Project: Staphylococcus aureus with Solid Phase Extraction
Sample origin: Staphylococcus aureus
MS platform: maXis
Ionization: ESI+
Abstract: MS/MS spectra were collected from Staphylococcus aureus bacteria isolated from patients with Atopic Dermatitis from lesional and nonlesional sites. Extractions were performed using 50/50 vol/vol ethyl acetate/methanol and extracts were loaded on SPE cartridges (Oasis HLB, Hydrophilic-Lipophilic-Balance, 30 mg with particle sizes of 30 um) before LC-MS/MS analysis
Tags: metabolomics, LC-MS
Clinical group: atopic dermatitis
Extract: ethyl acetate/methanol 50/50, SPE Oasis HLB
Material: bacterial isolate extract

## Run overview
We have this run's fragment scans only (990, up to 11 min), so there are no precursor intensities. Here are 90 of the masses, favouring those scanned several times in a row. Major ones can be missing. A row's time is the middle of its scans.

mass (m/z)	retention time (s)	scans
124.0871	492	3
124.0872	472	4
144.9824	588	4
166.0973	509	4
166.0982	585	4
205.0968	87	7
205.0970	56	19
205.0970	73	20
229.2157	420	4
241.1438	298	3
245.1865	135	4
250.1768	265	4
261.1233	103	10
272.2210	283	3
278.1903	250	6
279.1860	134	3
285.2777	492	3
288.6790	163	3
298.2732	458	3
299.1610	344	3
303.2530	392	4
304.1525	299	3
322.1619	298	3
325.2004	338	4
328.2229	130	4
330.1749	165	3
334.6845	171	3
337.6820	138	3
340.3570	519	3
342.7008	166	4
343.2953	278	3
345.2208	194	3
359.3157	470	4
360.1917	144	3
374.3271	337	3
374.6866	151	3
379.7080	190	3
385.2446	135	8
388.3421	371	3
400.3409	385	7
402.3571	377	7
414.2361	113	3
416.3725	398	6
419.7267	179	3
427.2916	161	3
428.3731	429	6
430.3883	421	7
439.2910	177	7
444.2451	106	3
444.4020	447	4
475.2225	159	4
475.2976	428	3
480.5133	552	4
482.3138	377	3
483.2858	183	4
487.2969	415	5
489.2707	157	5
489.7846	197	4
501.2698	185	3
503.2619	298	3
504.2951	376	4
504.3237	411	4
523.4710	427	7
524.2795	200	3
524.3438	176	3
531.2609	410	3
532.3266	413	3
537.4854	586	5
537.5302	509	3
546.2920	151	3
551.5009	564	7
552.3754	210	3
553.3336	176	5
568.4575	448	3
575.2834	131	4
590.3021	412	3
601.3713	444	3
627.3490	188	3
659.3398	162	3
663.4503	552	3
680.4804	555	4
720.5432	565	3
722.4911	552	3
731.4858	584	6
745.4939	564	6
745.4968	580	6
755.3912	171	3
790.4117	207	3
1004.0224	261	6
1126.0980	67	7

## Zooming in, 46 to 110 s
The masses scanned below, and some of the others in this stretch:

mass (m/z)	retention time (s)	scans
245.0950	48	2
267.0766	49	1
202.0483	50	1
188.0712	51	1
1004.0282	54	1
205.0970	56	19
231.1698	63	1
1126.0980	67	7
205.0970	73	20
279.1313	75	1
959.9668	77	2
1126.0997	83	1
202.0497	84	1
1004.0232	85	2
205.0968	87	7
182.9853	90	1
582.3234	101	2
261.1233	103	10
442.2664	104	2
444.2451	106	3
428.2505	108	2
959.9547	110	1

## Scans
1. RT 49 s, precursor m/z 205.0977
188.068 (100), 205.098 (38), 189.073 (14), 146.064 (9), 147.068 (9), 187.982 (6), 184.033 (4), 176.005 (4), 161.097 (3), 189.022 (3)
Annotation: Likely formula C11H12N2O2 ([M+H]+, ion C11H13N2O2+). A better scan would help confirm this. Confidence 0.75.
Structure candidates for C11H12N2O2 [M+H]+, most likely first: Tryptophan, NC(Cc1c[nH]c2ccccc12)C(=O)O: 0.32; something else: 0.68
Peak formulas, by exact mass: 205.098 precursor; 188.068 C11H10NO2+ (loss of NH3)

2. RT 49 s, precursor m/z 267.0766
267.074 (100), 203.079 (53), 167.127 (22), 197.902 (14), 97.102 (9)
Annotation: Tentatively Cyclo(L-Pro-OMet), C[S+]([O-])CCC1NC(=O)C2CCCN2C1=O or a related isomer (C10H16N2O3S, [M+Na]+). This ion alone may not settle the call. Confidence 0.57.
Peak formulas, by exact mass: 267.074 precursor; 203.079 C9H12N2NaO2+ (loss of CH4OS); 97.102 C7H13+

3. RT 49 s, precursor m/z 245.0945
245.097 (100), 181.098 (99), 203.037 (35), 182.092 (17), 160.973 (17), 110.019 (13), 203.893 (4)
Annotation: Elutes with scan 2, and together they fit one molecule, C10H16N2O3S, as [M+Na]+ there and [M+H]+ here. Tentatively Cyclo(L-Pro-OMet), C[S+]([O-])CCC1NC(=O)C2CCCN2C1=O or a related isomer (C10H16N2O3S, [M+H]+). A better scan would help confirm this. Confidence 0.57.

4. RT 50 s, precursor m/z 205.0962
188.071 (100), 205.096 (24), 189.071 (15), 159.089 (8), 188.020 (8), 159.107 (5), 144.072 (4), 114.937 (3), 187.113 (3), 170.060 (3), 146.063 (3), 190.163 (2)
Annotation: Likely formula C11H12N2O2 ([M+H]+, ion C11H13N2O2+). A better scan would help confirm this. Confidence 0.89.
Structure candidates for C11H12N2O2 [M+H]+, most likely first: Tryptophan, NC(Cc1c[nH]c2ccccc12)C(=O)O: 0.31; something else: 0.69
Peak formulas, by exact mass: 205.096 precursor; 188.071 C11H10NO2+ (loss of NH3)

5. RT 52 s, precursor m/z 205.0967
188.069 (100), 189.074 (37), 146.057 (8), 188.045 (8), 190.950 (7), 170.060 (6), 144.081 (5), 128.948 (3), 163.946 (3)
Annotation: Tentatively Tryptophan, NC(Cc1c[nH]c2ccccc12)C(=O)O or a related isomer (C11H12N2O2, [M+H]+). A better scan would help confirm this. Confidence 0.69.
Structure candidates for C11H12N2O2 [M+H]+, most likely first: Tryptophan, NC(Cc1c[nH]c2ccccc12)C(=O)O: 0.41; something else: 0.59
Peak formulas, by exact mass: 188.069 C11H10NO2+ (loss of NH3); 170.060 C11H8NO+ (loss of H2O + NH3); 144.081 C10H10N+ (loss of CH3NO2)

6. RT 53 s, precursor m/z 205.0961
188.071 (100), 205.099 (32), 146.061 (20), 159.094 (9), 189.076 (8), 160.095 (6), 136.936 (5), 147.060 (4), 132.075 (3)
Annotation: [M+H]+ of C11H12N2O2, probably Tryptophan, NC(Cc1c[nH]c2ccccc12)C(=O)O. Confidence 0.82. Likely class: Indoles and derivatives.
Structure candidates for C11H12N2O2 [M+H]+, most likely first: Tryptophan, NC(Cc1c[nH]c2ccccc12)C(=O)O: 0.82; something else: 0.18
Peak formulas, by exact mass: 188.071 C11H10NO2+ (loss of NH3); 146.061 C9H8NO+ (loss of C2H5NO)

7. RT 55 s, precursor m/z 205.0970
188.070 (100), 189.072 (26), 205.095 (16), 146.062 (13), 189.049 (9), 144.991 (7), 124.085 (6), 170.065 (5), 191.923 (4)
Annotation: [M+H]+ of C11H12N2O2, probably Tryptophan, NC(Cc1c[nH]c2ccccc12)C(=O)O. Confidence 0.79. Likely class: Indoles and derivatives. A better scan would help confirm this.
Structure candidates for C11H12N2O2 [M+H]+, most likely first: Tryptophan, NC(Cc1c[nH]c2ccccc12)C(=O)O: 0.79; something else: 0.21
Peak formulas, by exact mass: 205.095 precursor; 188.070 C11H10NO2+ (loss of NH3)

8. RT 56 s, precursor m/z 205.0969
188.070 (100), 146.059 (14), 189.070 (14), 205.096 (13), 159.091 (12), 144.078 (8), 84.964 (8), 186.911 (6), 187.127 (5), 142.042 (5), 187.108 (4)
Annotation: [M+H]+ of C11H12N2O2, probably Tryptophan, NC(Cc1c[nH]c2ccccc12)C(=O)O. Confidence 0.81. Likely class: Indoles and derivatives.
Structure candidates for C11H12N2O2 [M+H]+, most likely first: Tryptophan, NC(Cc1c[nH]c2ccccc12)C(=O)O: 0.81; something else: 0.19
Peak formulas, by exact mass: 205.096 precursor; 188.070 C11H10NO2+ (loss of NH3); 159.091 C10H11N2+ tryptophan immonium; 146.059 C9H8NO+ (loss of C2H5NO)

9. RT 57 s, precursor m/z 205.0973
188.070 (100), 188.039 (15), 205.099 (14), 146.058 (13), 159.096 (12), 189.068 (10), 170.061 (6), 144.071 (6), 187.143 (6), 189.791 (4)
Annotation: [M+H]+ of C11H12N2O2, probably Tryptophan, NC(Cc1c[nH]c2ccccc12)C(=O)O. Confidence 0.72. Likely class: Indoles and derivatives. A better scan would help confirm this.
Structure candidates for C11H12N2O2 [M+H]+, most likely first: Tryptophan, NC(Cc1c[nH]c2ccccc12)C(=O)O: 0.72; something else: 0.28
Peak formulas, by exact mass: 188.070 C11H10NO2+ (loss of NH3); 170.061 C11H8NO+ (loss of H2O + NH3); 146.058 C9H8NO+ (loss of C2H5NO)

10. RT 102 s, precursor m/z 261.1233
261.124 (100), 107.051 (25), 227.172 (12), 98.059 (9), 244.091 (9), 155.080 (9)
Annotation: Likely formula C14H16N2O3 ([M+H]+, ion C14H17N2O3+).

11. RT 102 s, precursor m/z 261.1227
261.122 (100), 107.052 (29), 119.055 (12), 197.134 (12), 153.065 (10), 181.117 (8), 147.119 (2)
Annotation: Ion formula C14H17N2O3+; adduct and structure open. A better scan would help confirm this.

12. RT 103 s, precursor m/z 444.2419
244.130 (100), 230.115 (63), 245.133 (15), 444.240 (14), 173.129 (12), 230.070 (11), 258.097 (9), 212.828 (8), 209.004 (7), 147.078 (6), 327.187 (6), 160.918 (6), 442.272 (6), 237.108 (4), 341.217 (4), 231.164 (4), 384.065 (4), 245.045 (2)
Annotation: Likely formula C19H33N5O7 ([M+H]+, ion C19H34N5O7+). A better scan would help confirm this. Confidence 0.90.
Structure candidates for C19H33N5O7 [M+H]+, most likely first: CCC(C)C(NC(=O)C(N)CO)C(=O)N1CCCC1C(=O)NC(CCC(N)=O)C(=O)O (in silico): 0.08; CC(C)CC(NC(=O)C(N)CO)C(=O)N1CCCC1C(=O)NC(CCC(N)=O)C(=O)O (in silico): 0.05; something else: 0.87
Peak formulas, by exact mass: 444.240 precursor; 258.097 C11H16NO6+; 230.115 C14H16NO2+; 173.129 C8H17N2O2+

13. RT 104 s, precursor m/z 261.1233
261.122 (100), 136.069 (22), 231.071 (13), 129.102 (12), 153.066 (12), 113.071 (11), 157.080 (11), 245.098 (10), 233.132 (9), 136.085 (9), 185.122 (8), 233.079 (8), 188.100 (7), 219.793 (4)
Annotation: Ion formula C14H17N2O3+; adduct and structure open. A better scan would help confirm this.

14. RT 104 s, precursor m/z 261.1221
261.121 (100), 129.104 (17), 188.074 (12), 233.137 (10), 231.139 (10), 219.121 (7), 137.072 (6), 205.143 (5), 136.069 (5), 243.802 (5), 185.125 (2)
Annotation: Tentative composition C14H17N2O3+. A better scan would help confirm this.

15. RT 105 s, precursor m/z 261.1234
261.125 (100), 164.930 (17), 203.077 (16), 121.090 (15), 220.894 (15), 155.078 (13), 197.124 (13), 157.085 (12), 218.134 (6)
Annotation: Tentative composition C14H17N2O3+. A better scan would help confirm this.

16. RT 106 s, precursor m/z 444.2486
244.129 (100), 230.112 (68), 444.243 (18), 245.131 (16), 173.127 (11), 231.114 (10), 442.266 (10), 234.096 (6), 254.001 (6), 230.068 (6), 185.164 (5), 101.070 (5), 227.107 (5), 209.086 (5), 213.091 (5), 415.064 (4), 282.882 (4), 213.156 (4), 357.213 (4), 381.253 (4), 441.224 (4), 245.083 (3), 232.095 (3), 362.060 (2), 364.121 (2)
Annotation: Likely formula C19H33N5O7 ([M+H]+, ion C19H34N5O7+). Confidence 0.93.
Structure candidates for C19H33N5O7 [M+H]+, most likely first: CCC(C)C(NC(=O)C(N)CO)C(=O)N1CCCC1C(=O)NC(CCC(N)=O)C(=O)O (in silico): 0.09; CC(C)CC(NC(=O)C(N)CO)C(=O)N1CCCC1C(=O)NC(CCC(N)=O)C(=O)O (in silico): 0.06; something else: 0.85
Peak formulas, by exact mass: 444.243 precursor; 244.129 C10H18N3O4+; 230.112 C9H16N3O4+; 227.107 C15H15O2+; 213.091 C14H13O2+; 209.086 C5H13N4O5+; 185.164 C10H21N2O+; 173.127 C8H17N2O2+; 101.070 C4H9N2O+

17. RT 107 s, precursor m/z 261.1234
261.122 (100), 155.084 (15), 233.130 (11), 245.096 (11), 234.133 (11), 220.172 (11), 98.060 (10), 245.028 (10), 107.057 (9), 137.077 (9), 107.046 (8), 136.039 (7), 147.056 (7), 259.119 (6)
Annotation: Tentatively cyclo(tyrosyl-prolyl), O=C1NC(Cc2ccc(O)cc2)C(=O)N2CCCC12 or a related isomer (C14H16N2O3, [M+H]+). Confidence 0.55. Likely class: Carboxylic acids and derivatives. A better scan would help confirm this.
Structure candidates for C14H16N2O3 [M+H]+, most likely first: cyclo(tyrosyl-prolyl), O=C1NC(Cc2ccc(O)cc2)C(=O)N2CCCC12: 0.31; something else: 0.69
Peak formulas, by exact mass: 233.130 C13H17N2O2+ (loss of CO); 155.084 C12H11+; 147.056 C8H7N2O+; 136.039 C7H6NO2+; 107.046 C2H7N2O3+; 98.060 C5H8NO+

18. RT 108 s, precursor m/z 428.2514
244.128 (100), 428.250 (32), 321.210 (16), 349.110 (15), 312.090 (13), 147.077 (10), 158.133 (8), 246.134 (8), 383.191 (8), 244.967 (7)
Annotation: Likely formula C19H33N5O6 ([M+H]+, ion C19H34N5O6+). Confidence 0.86. Likely class: Polypeptides. A better scan would help confirm this.
Structure candidates for C19H33N5O6 [M+H]+, most likely first: CCC(C)C(NC(=O)C(C)N)C(=O)N1CCCC1C(=O)NC(CCC(N)=O)C(=O)O (in silico): 0.11; CC(C)CC(NC(=O)C(C)N)C(=O)N1CCCC1C(=O)NC(CCC(N)=O)C(=O)O (in silico): 0.07; something else: 0.82
Peak formulas, by exact mass: 428.250 precursor; 383.191 C17H27N4O6+ (loss of C2H7N); 321.210 C13H29N4O5+; 244.128 C10H18N3O4+; 147.077 C5H11N2O3+

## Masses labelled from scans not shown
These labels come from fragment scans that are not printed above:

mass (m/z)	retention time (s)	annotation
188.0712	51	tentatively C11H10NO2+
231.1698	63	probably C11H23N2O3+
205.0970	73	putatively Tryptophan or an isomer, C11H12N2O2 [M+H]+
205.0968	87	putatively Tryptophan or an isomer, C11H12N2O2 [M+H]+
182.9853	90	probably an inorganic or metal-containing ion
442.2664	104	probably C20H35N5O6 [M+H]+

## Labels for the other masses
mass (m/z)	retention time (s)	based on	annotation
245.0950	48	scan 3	tentatively Cyclo(L-Pro-OMet) or an isomer, C10H16N2O3S [M+H]+
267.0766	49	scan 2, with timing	probably [M+Na]+ of the molecule that gives 245.0950 (tentatively Cyclo(L-Pro-OMet) or an isomer)
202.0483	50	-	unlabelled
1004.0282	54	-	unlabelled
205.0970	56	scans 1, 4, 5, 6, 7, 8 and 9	likely Tryptophan, C11H12N2O2 [M+H]+
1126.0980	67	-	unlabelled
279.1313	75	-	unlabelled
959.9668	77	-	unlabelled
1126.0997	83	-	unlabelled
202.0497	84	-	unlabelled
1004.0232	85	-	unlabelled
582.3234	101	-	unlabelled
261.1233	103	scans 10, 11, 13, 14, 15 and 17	tentatively cyclo(tyrosyl-prolyl) or an isomer, C14H16N2O3 [M+H]+
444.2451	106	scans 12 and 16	probably C19H33N5O7 [M+H]+
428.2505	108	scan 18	probably C19H33N5O6 [M+H]+
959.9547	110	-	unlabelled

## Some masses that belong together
- At 48 s, 2 masses probably come from one molecule, tentatively Cyclo(L-Pro-OMet) or an isomer (C10H16N2O3S): 245.0950 [M+H]+ and 267.0766 [M+Na]+.